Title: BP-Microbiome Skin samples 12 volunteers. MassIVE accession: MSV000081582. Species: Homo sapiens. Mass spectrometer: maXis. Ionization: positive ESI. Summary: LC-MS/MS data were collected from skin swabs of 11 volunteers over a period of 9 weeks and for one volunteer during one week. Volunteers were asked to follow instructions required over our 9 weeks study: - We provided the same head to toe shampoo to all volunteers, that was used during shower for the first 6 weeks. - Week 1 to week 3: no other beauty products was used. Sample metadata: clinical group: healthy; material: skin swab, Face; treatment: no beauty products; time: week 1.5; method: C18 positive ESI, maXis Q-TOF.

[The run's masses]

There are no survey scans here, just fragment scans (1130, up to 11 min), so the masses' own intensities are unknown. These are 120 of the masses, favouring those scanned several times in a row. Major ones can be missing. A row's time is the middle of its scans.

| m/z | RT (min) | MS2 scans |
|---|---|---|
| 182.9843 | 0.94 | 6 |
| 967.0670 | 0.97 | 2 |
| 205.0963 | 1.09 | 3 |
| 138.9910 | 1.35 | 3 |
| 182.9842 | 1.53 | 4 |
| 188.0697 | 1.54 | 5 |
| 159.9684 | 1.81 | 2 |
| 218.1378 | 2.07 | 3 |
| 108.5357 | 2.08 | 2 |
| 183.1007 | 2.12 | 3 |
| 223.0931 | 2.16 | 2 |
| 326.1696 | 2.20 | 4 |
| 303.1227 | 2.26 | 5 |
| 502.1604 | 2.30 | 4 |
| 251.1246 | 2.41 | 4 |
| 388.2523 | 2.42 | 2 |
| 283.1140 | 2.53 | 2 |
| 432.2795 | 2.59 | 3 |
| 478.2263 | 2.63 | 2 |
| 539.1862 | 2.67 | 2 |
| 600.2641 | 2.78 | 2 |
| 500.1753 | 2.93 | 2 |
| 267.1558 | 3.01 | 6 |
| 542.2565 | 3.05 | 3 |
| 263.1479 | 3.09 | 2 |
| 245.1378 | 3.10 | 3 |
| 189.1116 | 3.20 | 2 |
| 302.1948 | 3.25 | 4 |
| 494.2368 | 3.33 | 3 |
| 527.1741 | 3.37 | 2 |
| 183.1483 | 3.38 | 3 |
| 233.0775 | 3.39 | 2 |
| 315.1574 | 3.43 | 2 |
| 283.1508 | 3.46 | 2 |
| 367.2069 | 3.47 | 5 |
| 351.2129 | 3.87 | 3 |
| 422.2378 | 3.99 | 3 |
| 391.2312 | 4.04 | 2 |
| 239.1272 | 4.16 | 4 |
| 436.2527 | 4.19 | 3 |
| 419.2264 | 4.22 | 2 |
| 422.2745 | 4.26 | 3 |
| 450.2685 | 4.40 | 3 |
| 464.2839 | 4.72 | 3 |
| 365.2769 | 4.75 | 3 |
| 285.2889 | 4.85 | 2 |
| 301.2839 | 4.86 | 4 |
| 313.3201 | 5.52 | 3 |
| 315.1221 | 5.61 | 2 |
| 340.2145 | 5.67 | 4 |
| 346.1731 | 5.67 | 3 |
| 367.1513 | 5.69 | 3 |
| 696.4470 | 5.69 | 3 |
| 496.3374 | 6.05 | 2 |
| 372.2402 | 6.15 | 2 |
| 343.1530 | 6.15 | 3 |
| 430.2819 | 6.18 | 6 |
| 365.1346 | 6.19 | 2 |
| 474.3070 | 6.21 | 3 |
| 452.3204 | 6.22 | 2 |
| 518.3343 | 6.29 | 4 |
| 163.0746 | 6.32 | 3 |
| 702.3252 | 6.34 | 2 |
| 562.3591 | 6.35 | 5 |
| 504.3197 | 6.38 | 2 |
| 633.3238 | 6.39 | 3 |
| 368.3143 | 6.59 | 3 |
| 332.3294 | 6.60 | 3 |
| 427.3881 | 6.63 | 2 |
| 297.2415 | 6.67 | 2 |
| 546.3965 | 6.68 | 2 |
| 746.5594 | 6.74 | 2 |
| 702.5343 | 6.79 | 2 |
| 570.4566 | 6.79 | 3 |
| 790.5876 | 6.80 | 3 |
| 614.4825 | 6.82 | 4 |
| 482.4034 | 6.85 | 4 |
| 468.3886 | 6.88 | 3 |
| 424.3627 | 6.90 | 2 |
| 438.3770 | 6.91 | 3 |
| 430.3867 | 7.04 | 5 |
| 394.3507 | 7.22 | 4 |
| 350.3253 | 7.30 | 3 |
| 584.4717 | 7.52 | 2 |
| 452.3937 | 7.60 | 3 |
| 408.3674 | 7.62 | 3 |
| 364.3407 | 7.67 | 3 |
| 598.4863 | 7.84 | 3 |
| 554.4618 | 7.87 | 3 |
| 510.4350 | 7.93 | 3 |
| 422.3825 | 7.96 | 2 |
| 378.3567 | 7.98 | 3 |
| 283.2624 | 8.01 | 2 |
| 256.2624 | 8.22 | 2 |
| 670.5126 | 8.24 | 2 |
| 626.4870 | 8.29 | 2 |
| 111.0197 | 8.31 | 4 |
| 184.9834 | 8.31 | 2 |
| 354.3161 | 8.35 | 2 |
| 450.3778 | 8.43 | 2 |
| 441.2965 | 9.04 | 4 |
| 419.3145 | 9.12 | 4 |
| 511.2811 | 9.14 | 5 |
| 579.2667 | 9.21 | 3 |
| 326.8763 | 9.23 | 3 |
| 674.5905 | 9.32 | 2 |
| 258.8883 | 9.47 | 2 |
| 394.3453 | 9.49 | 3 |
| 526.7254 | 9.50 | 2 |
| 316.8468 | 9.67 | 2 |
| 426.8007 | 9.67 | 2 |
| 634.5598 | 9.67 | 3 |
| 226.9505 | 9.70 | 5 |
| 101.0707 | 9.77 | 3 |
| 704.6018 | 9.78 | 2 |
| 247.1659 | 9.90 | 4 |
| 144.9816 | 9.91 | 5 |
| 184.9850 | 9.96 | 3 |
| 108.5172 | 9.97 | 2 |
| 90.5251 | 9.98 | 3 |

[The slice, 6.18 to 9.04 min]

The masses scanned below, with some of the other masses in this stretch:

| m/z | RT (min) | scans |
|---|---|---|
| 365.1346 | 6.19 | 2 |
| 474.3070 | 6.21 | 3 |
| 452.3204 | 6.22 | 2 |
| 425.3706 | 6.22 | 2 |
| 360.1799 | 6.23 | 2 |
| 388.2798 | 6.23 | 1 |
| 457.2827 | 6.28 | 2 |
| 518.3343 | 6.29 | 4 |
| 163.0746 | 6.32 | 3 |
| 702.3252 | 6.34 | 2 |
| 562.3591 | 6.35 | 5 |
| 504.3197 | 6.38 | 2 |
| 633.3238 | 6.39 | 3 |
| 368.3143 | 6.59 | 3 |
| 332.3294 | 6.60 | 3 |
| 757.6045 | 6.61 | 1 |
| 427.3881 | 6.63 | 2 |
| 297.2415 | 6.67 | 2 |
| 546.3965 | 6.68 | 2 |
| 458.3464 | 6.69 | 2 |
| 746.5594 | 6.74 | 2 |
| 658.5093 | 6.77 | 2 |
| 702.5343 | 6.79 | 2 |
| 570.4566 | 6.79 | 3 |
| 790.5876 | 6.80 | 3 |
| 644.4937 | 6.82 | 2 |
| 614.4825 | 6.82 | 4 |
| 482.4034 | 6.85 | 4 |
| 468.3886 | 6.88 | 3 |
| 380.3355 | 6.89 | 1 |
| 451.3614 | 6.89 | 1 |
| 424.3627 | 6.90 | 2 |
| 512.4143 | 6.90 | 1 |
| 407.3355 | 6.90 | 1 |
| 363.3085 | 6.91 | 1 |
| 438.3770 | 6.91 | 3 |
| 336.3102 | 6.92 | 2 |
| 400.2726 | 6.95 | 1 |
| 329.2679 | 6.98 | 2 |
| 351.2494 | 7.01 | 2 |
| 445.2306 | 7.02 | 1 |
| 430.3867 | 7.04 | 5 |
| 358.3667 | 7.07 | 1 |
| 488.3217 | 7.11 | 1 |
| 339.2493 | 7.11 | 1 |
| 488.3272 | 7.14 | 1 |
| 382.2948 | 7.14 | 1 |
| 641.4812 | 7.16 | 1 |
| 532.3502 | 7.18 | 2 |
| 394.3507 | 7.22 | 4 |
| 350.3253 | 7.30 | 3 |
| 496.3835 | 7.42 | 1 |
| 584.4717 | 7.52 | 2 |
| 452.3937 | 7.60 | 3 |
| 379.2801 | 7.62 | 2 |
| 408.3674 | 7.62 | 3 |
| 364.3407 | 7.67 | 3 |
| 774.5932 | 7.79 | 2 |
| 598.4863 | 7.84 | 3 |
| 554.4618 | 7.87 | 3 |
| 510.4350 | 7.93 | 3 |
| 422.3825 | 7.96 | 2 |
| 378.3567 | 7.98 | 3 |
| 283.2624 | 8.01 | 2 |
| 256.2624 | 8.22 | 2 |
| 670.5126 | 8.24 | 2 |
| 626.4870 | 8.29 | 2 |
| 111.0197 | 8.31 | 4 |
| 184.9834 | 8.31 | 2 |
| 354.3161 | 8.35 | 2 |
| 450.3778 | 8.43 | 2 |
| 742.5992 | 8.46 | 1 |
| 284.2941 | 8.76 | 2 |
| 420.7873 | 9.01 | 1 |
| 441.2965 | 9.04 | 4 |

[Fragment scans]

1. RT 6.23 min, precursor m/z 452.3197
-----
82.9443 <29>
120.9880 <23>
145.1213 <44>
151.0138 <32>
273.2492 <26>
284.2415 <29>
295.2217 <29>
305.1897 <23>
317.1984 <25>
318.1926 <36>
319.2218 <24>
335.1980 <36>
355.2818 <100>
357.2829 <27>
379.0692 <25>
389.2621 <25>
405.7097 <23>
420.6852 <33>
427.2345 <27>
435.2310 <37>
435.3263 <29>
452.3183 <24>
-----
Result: Ion formula probably C22H46NO8+. A better scan would help confirm this. Much of the strong signal is not assigned to this ion.

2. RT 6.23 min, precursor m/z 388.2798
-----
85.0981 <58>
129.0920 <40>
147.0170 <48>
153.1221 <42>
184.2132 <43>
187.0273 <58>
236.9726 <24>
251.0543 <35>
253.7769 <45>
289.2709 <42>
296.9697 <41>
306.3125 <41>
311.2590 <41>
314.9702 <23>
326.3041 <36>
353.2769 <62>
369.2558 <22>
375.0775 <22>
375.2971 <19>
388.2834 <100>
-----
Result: Ion formula probably C22H39NNaO3+. Another ion of the same compound would help confirm this. Much of the strong signal is not assigned to this ion.

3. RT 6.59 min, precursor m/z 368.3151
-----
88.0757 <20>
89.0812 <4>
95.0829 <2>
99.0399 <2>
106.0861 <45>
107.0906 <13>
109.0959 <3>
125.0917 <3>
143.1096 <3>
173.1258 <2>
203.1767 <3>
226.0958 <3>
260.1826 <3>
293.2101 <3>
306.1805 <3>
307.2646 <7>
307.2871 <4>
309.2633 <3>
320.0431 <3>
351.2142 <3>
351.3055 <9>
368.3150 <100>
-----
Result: Tentatively the lipid FA 18:2 amide of diethanolamine (C22H41NO3, [M+H]+). Confidence 0.58.
Peak formulas, by exact mass:
  368.3150: C22H42NO3+ precursor
  307.2646: C20H35O2+
  106.0861: C4H12NO2+
  88.0757: C4H10NO+

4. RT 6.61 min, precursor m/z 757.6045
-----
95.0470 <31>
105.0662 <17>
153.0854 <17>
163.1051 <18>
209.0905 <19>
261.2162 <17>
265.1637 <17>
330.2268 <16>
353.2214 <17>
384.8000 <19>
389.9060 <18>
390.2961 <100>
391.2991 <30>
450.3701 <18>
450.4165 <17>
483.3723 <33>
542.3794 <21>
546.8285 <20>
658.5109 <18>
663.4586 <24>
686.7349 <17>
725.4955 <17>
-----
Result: Appears at about the same time as scan 3, and the two masses fit one molecule, C22H41NO3, as [M+H]+ there and [2M+Na]+ here. That would make the ion C44H82N2NaO6+.

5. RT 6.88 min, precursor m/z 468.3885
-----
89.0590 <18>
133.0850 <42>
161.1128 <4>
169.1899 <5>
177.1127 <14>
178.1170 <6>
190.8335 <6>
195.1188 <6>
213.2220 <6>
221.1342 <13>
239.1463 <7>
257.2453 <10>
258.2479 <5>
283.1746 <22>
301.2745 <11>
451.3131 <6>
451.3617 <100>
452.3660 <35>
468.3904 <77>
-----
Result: Tentatively Hexaethylene glycol monododecyl ether, CCCCCCCCCCCCOCCOCCOCCOCCOCCOCCO or a related isomer (C24H50O7, [M+NH4]+). Confidence 0.68. Class: Organooxygen compounds.
Peak formulas, by exact mass:
  468.3904: C24H54NO7+ precursor
  451.3617: C24H51O7+
  283.1746: C12H27O7+
  257.2453: C16H33O2+
  213.2220: C14H29O+

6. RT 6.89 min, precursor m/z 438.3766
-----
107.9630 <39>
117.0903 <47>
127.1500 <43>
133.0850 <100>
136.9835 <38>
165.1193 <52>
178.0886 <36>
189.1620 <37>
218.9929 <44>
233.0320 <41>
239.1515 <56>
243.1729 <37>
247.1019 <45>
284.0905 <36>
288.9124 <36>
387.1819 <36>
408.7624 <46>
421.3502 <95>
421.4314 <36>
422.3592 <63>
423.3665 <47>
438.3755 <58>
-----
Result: Ion formula probably C23H52NO6+. A better scan would help confirm this. Much of the strong signal is not assigned to this ion.

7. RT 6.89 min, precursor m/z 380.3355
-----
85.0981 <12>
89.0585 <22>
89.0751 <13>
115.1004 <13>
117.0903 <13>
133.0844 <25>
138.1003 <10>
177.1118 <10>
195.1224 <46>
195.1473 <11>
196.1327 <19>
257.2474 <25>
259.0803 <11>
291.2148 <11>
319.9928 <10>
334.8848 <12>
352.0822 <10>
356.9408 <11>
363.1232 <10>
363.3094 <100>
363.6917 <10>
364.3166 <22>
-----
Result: [M+NH4]+ of C20H42O5; probably 3,6,9,12-Tetraoxatetracosan-1-ol, CCCCCCCCCCCCOCCOCCOCCOCCO or a near isomer. Confidence 0.79.
Peak formulas, by exact mass:
  363.3094: C20H43O5+
  195.1224: C8H19O5+
  117.0903: C6H13O2+

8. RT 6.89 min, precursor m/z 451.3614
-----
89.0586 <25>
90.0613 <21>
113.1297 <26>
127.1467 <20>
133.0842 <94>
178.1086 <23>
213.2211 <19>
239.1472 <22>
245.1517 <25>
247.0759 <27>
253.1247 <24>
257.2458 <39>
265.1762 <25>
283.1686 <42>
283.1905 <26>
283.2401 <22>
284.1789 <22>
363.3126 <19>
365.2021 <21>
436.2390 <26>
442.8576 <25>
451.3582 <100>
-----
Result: Elutes with scan 5, and together they fit one molecule, C24H50O7, as [M+NH4]+ there and [M+H]+ here. The ion is then C24H51O7+.

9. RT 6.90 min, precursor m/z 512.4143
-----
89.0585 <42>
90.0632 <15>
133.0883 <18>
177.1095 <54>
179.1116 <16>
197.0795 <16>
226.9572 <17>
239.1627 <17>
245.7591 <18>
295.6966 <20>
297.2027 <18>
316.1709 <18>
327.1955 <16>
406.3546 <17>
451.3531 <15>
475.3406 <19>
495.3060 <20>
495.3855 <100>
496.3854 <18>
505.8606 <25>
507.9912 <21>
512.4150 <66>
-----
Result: Ion formula probably C26H58NO8+. A better scan would help confirm this. Much of the strong signal is not assigned to this ion.

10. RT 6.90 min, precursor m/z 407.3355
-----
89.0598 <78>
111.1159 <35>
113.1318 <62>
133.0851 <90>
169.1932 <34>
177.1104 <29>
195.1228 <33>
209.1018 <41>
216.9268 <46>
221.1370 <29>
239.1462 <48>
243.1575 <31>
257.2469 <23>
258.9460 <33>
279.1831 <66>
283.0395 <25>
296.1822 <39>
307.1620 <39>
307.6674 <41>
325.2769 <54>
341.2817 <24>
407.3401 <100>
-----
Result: Tentatively Laureth-5, CCCCCCCCCCCCOCCOCCOCCOCCOCCO or a related isomer (C22H46O6, [M+H]+).

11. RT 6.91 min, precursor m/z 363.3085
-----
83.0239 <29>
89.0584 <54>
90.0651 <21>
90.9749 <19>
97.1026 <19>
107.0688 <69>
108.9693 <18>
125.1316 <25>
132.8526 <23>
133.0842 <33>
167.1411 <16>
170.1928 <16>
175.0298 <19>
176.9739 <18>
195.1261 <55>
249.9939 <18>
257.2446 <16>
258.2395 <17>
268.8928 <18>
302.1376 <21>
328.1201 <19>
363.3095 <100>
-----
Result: Appears at about the same time as scan 7, and the two masses fit one molecule, C20H42O5, as [M+NH4]+ there and [M+H]+ here. That would make the ion C20H43O5+.

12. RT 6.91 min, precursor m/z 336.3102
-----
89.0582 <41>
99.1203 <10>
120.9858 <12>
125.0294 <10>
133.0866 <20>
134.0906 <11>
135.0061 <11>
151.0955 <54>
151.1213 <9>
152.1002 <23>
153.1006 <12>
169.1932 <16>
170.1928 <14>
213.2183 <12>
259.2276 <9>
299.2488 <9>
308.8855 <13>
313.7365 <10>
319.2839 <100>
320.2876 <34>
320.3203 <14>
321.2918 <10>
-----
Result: Tentatively Triethylene Glycol Monododecyl Ether, CCCCCCCCCCCCOCCOCCOCCO or a related isomer (C18H38O4, [M+NH4]+). A better scan would help confirm this. Confidence 0.56.
Peak formulas, by exact mass:
  319.2839: C18H39O4+
  259.2276: C15H31O3+
  151.0955: C6H15O4+

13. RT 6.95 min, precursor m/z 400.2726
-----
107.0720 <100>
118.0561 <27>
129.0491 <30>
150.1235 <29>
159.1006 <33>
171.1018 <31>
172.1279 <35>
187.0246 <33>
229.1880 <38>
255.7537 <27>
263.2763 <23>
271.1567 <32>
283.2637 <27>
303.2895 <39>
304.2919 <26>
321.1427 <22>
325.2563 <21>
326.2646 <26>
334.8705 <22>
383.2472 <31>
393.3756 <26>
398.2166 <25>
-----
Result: Ion formula probably C18H42NO6S+. A better scan would help confirm this.

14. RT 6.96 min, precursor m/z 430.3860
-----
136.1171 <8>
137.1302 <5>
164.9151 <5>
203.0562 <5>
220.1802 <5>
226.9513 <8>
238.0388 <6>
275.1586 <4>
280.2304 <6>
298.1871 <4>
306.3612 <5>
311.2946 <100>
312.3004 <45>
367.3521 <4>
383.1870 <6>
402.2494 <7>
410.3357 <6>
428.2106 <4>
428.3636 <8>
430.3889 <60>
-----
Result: Tentatively bis(2-hydroxyethyl)-methyl-(2-octadecanoyloxyethyl)azanium, CCCCCCCCCCCCCCCCCC(=O)OCC[N+](C)(CCO)CCO or a related isomer (C25H52NO4, [M]+). A better scan would help confirm this. Confidence 0.53.
Peak formulas, by exact mass:
  430.3889: C25H52NO4+ precursor
  311.2946: C20H39O2+

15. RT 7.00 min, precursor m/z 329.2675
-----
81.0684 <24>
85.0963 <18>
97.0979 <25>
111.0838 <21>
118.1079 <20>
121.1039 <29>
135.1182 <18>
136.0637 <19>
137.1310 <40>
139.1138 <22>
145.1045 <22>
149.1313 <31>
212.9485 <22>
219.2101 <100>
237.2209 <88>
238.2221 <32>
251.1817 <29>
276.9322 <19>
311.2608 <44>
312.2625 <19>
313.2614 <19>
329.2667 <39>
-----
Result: Tentatively the lipid MG 16:1 (C19H36O4, [M+H]+). Much of the strong signal is not assigned to this ion.

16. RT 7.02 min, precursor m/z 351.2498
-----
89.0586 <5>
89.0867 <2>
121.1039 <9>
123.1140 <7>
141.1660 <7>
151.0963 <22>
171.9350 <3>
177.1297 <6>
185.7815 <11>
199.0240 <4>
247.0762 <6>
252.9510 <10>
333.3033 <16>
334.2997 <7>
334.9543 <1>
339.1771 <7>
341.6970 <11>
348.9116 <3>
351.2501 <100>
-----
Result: Appears at about the same time as scan 15, and the two masses fit one molecule, C19H36O4, as [M+H]+ there and [M+Na]+ here. So this ion is probably C19H36NaO4+.

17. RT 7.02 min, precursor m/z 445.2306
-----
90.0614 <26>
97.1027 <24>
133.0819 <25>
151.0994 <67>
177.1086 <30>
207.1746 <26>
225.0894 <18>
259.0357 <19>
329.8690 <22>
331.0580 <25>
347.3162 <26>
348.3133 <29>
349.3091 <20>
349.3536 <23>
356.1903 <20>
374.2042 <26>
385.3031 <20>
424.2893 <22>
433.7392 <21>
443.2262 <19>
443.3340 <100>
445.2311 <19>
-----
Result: Ion formula probably C20H39NaO7P+. Another ion of the same compound would help confirm this. Much of the strong signal is not assigned to this ion.

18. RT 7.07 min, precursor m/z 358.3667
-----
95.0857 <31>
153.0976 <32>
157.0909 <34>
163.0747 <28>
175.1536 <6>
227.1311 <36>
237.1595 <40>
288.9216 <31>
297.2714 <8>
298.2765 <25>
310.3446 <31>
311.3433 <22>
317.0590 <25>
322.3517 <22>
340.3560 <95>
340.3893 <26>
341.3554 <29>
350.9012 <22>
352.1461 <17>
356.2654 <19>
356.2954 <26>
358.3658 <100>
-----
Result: Ion formula probably C22H48NO2+. A better scan would help confirm this. Much of the strong signal is not assigned to this ion.

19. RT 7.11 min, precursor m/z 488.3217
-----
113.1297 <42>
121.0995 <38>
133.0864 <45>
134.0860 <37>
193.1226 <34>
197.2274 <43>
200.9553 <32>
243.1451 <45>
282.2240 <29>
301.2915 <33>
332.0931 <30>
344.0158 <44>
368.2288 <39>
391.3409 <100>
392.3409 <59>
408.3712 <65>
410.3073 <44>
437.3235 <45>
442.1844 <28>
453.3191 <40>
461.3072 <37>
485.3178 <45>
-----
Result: Ion formula probably C22H50NO8S+. A better scan would help confirm this.

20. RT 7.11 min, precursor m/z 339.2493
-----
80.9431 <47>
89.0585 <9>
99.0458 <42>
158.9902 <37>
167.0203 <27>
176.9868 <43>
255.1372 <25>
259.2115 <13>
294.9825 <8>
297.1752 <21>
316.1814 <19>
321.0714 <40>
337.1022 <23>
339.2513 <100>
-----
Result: Ion formula C18H36NaO4+; adduct and structure open. Another ion of the same compound would help confirm this. Much of the strong signal is not assigned to this ion.

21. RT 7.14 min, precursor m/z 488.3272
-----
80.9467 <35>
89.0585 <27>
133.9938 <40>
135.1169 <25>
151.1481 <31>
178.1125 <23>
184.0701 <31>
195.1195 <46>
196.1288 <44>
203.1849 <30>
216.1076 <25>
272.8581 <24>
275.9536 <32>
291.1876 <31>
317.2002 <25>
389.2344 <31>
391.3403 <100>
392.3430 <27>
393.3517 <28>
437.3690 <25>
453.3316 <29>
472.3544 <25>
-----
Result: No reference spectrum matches. No formula scored well. By mass alone: 151.1481 C11H19+, 135.1169 C10H15+, 89.0585 C4H9O2+. Possible markers: 89.0585 (polyethylene glycol unit).

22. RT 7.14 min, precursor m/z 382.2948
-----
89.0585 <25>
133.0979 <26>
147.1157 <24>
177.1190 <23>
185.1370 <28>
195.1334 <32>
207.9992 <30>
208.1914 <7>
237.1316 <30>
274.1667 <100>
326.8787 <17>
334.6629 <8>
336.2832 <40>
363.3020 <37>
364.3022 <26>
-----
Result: Ion formula probably C22H40NO4+. Much of the strong signal is not assigned to this ion.

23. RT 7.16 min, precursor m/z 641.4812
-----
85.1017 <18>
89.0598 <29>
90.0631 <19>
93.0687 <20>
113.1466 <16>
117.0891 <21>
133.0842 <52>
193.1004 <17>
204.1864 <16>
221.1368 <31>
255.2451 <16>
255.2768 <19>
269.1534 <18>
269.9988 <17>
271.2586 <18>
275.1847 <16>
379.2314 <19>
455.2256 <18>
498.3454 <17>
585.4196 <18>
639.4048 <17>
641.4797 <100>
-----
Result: Ion formula probably C33H69O11+. Much of the strong signal is not assigned to this ion.

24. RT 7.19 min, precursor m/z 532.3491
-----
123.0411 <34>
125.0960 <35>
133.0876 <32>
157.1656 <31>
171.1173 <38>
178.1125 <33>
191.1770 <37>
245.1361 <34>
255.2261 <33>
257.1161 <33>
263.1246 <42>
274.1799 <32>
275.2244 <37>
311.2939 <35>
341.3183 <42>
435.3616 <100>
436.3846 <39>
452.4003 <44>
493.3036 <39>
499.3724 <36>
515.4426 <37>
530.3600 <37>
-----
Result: Ion formula probably C24H54NO9S+. A better scan would help confirm this.

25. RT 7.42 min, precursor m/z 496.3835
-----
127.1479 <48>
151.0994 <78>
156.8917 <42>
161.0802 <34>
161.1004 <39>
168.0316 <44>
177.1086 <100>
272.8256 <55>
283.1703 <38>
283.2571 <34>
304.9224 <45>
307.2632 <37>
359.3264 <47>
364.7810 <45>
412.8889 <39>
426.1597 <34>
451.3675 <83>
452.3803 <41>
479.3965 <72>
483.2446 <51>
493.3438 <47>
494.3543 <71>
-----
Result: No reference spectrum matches. No formula scored well. By mass alone: 127.1479 C9H19+.

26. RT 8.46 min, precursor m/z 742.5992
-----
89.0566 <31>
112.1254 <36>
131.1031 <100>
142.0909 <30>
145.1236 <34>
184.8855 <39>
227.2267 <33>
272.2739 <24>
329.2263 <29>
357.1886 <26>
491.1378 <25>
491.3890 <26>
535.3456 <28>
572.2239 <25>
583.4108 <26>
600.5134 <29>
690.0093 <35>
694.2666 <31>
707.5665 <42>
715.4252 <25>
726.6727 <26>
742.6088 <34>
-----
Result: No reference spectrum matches. No formula scored well. By mass alone: 145.1236 C8H17O2+.

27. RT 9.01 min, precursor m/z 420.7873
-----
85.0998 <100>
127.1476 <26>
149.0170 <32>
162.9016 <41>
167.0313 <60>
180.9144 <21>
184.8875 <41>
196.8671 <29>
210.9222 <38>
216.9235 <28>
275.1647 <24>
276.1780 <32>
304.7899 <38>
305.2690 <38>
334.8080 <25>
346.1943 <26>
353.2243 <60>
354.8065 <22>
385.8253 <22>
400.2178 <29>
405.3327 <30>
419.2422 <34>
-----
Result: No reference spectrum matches. No formula scored well. By mass alone: 127.1476 C9H19+, 85.0998 C6H13+.

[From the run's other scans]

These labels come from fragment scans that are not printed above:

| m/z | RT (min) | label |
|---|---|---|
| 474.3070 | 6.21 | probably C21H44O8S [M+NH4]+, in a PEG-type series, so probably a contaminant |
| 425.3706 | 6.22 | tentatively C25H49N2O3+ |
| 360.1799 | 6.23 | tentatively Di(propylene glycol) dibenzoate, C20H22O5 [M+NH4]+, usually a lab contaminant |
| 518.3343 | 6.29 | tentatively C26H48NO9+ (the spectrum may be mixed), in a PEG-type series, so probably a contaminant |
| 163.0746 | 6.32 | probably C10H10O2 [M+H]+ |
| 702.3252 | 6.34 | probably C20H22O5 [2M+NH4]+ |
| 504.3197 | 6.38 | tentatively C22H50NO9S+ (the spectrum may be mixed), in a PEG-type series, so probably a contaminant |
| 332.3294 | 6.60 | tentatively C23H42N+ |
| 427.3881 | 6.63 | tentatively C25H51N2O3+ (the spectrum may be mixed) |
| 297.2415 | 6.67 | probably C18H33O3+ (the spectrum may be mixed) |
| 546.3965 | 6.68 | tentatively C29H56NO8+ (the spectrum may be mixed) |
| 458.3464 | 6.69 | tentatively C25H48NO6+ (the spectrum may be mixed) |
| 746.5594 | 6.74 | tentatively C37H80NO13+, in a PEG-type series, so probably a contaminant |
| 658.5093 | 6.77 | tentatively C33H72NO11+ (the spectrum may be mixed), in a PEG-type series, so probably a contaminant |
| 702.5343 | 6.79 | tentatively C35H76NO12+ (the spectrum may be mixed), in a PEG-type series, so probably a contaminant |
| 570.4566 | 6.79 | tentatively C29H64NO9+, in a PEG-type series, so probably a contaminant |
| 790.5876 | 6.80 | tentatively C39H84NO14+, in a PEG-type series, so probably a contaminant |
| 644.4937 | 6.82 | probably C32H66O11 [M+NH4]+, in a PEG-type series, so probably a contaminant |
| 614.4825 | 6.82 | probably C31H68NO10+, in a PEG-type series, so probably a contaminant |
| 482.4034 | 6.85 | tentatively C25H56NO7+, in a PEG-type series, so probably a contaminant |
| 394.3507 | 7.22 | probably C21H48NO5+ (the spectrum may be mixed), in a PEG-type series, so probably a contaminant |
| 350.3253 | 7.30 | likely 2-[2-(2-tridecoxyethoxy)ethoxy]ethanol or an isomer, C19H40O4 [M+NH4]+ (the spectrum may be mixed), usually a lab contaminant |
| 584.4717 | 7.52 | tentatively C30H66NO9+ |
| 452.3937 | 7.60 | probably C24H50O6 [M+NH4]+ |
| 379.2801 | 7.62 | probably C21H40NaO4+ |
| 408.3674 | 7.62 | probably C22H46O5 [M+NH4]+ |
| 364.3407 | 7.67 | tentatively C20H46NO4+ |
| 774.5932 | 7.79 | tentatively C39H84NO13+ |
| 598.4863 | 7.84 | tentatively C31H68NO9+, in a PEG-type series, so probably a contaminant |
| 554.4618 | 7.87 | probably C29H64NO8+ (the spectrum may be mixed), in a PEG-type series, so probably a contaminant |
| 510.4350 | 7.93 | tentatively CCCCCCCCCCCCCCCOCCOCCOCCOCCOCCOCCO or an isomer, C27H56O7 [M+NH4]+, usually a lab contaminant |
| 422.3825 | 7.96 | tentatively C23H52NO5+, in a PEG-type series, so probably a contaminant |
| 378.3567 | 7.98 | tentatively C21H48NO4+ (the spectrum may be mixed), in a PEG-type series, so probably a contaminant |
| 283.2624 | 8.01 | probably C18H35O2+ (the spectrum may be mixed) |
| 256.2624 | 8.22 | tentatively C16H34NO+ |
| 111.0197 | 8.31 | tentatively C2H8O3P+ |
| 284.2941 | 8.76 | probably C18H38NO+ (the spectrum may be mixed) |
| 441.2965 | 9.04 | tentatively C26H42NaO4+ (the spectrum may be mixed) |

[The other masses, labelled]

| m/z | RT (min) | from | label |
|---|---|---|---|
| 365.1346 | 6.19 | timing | probably [M+Na]+ of the molecule that gives 360.1799 (tentatively Di(propylene glycol) dibenzoate), usually a lab contaminant |
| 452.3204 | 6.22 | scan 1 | tentatively C22H46NO8+ (the spectrum may be mixed) |
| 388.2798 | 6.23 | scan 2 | tentatively C22H39NNaO3+ (the spectrum may be mixed) |
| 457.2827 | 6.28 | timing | probably [M+H]+ of the molecule that gives 474.3070 (C21H44O8S), in a PEG-type series, so probably a contaminant |
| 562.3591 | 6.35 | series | probably an ethoxylated polymer, in a series with steps of C2H4O |
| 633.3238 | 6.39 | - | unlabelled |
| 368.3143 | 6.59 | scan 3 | tentatively FA 18:2 amide of diethanolamine, C22H41NO3 [M+H]+, usually a lab contaminant |
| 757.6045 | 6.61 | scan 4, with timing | probably [2M+Na]+ of the molecule that gives 368.3143 (tentatively FA 18:2 amide of diethanolamine), usually a lab contaminant |
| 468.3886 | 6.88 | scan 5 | tentatively Hexaethylene glycol monododecyl ether or an isomer, C24H50O7 [M+NH4]+, usually a lab contaminant |
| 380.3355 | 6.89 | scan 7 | likely 3,6,9,12-Tetraoxatetracosan-1-ol or an isomer, C20H42O5 [M+NH4]+, usually a lab contaminant |
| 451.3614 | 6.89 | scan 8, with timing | probably [M+H]+ of the molecule that gives 468.3886 (tentatively Hexaethylene glycol monododecyl ether or an isomer), usually a lab contaminant |
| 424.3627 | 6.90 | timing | probably [M+NH4]+ of the molecule that gives 407.3355 (tentatively Laureth-5 or an isomer), usually a lab contaminant |
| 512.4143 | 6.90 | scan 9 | tentatively C26H58NO8+ (the spectrum may be mixed), in a PEG-type series, so probably a contaminant |
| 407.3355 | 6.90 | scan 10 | tentatively Laureth-5 or an isomer, C22H46O6 [M+H]+, usually a lab contaminant |
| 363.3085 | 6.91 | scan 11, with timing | probably [M+H]+ of the molecule that gives 380.3355 (likely 3,6,9,12-Tetraoxatetracosan-1-ol or an isomer), usually a lab contaminant |
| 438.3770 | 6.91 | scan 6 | tentatively C23H52NO6+ (the spectrum may be mixed), in a PEG-type series, so probably a contaminant |
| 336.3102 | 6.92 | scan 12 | tentatively Triethylene Glycol Monododecyl Ether or an isomer, C18H38O4 [M+NH4]+, usually a lab contaminant |
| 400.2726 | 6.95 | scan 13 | tentatively C18H42NO6S+ |
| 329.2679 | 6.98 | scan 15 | tentatively MG 16:1, C19H36O4 [M+H]+ (the spectrum may be mixed) |
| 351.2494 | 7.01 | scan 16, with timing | probably [M+Na]+ of the molecule that gives 329.2679 (tentatively MG 16:1) |
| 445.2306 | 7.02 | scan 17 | tentatively C20H39NaO7P+ (the spectrum may be mixed) |
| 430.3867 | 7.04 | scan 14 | tentatively bis(2-hydroxyethyl)-methyl-(2-octadecanoyloxyethyl)azanium or an isomer, C25H52NO4 [M]+, usually a lab contaminant |
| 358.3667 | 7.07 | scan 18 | tentatively C22H48NO2+ (the spectrum may be mixed) |
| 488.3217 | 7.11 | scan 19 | tentatively C22H50NO8S+ |
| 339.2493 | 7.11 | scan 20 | probably C18H36NaO4+ (the spectrum may be mixed) |
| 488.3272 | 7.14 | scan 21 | unlabelled |
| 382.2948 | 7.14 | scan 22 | tentatively C22H40NO4+ (the spectrum may be mixed) |
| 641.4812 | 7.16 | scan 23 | tentatively C33H69O11+ (the spectrum may be mixed) |
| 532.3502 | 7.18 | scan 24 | tentatively C24H54NO9S+ |
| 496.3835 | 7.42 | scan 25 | unlabelled |
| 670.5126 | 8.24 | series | probably an ethoxylated polymer, in a series with steps of C2H4O |
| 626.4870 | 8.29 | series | probably an ethoxylated polymer, in a series with steps of C2H4O |
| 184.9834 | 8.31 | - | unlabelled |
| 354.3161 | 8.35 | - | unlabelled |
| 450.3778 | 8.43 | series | probably an ethoxylated polymer, in a series with steps of C2H4O |
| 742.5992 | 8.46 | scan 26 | unlabelled |
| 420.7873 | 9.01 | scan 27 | unlabelled |

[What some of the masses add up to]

- At 6.21 min, 2 masses probably come from one molecule, C21H44O8S, in a PEG-type series, so probably a contaminant: 474.3070 [M+NH4]+ and 457.2827 [M+H]+.
- At 6.23 min, 2 masses probably come from one molecule, tentatively Di(propylene glycol) dibenzoate (C20H22O5), usually a lab contaminant: 360.1799 [M+NH4]+ and 365.1346 [M+Na]+.
- At 6.59 min, 2 masses probably come from one molecule, tentatively FA 18:2 amide of diethanolamine (C22H41NO3), usually a lab contaminant: 368.3143 [M+H]+ and 757.6045 [2M+Na]+.
- At 6.88 min, 2 masses probably come from one molecule, tentatively Hexaethylene glycol monododecyl ether or an isomer (C24H50O7), usually a lab contaminant: 468.3886 [M+NH4]+ and 451.3614 [M+H]+.
- At 6.89 min, 2 masses probably come from one molecule, likely 3,6,9,12-Tetraoxatetracosan-1-ol or an isomer (C20H42O5), usually a lab contaminant: 380.3355 [M+NH4]+ and 363.3085 [M+H]+.
- At 6.90 min, 2 masses probably come from one molecule, tentatively Laureth-5 or an isomer (C22H46O6), usually a lab contaminant: 407.3355 [M+H]+ and 424.3627 [M+NH4]+.
- At 6.98 min, 2 masses probably come from one molecule, tentatively MG 16:1 (C19H36O4): 329.2679 [M+H]+ and 351.2494 [M+Na]+.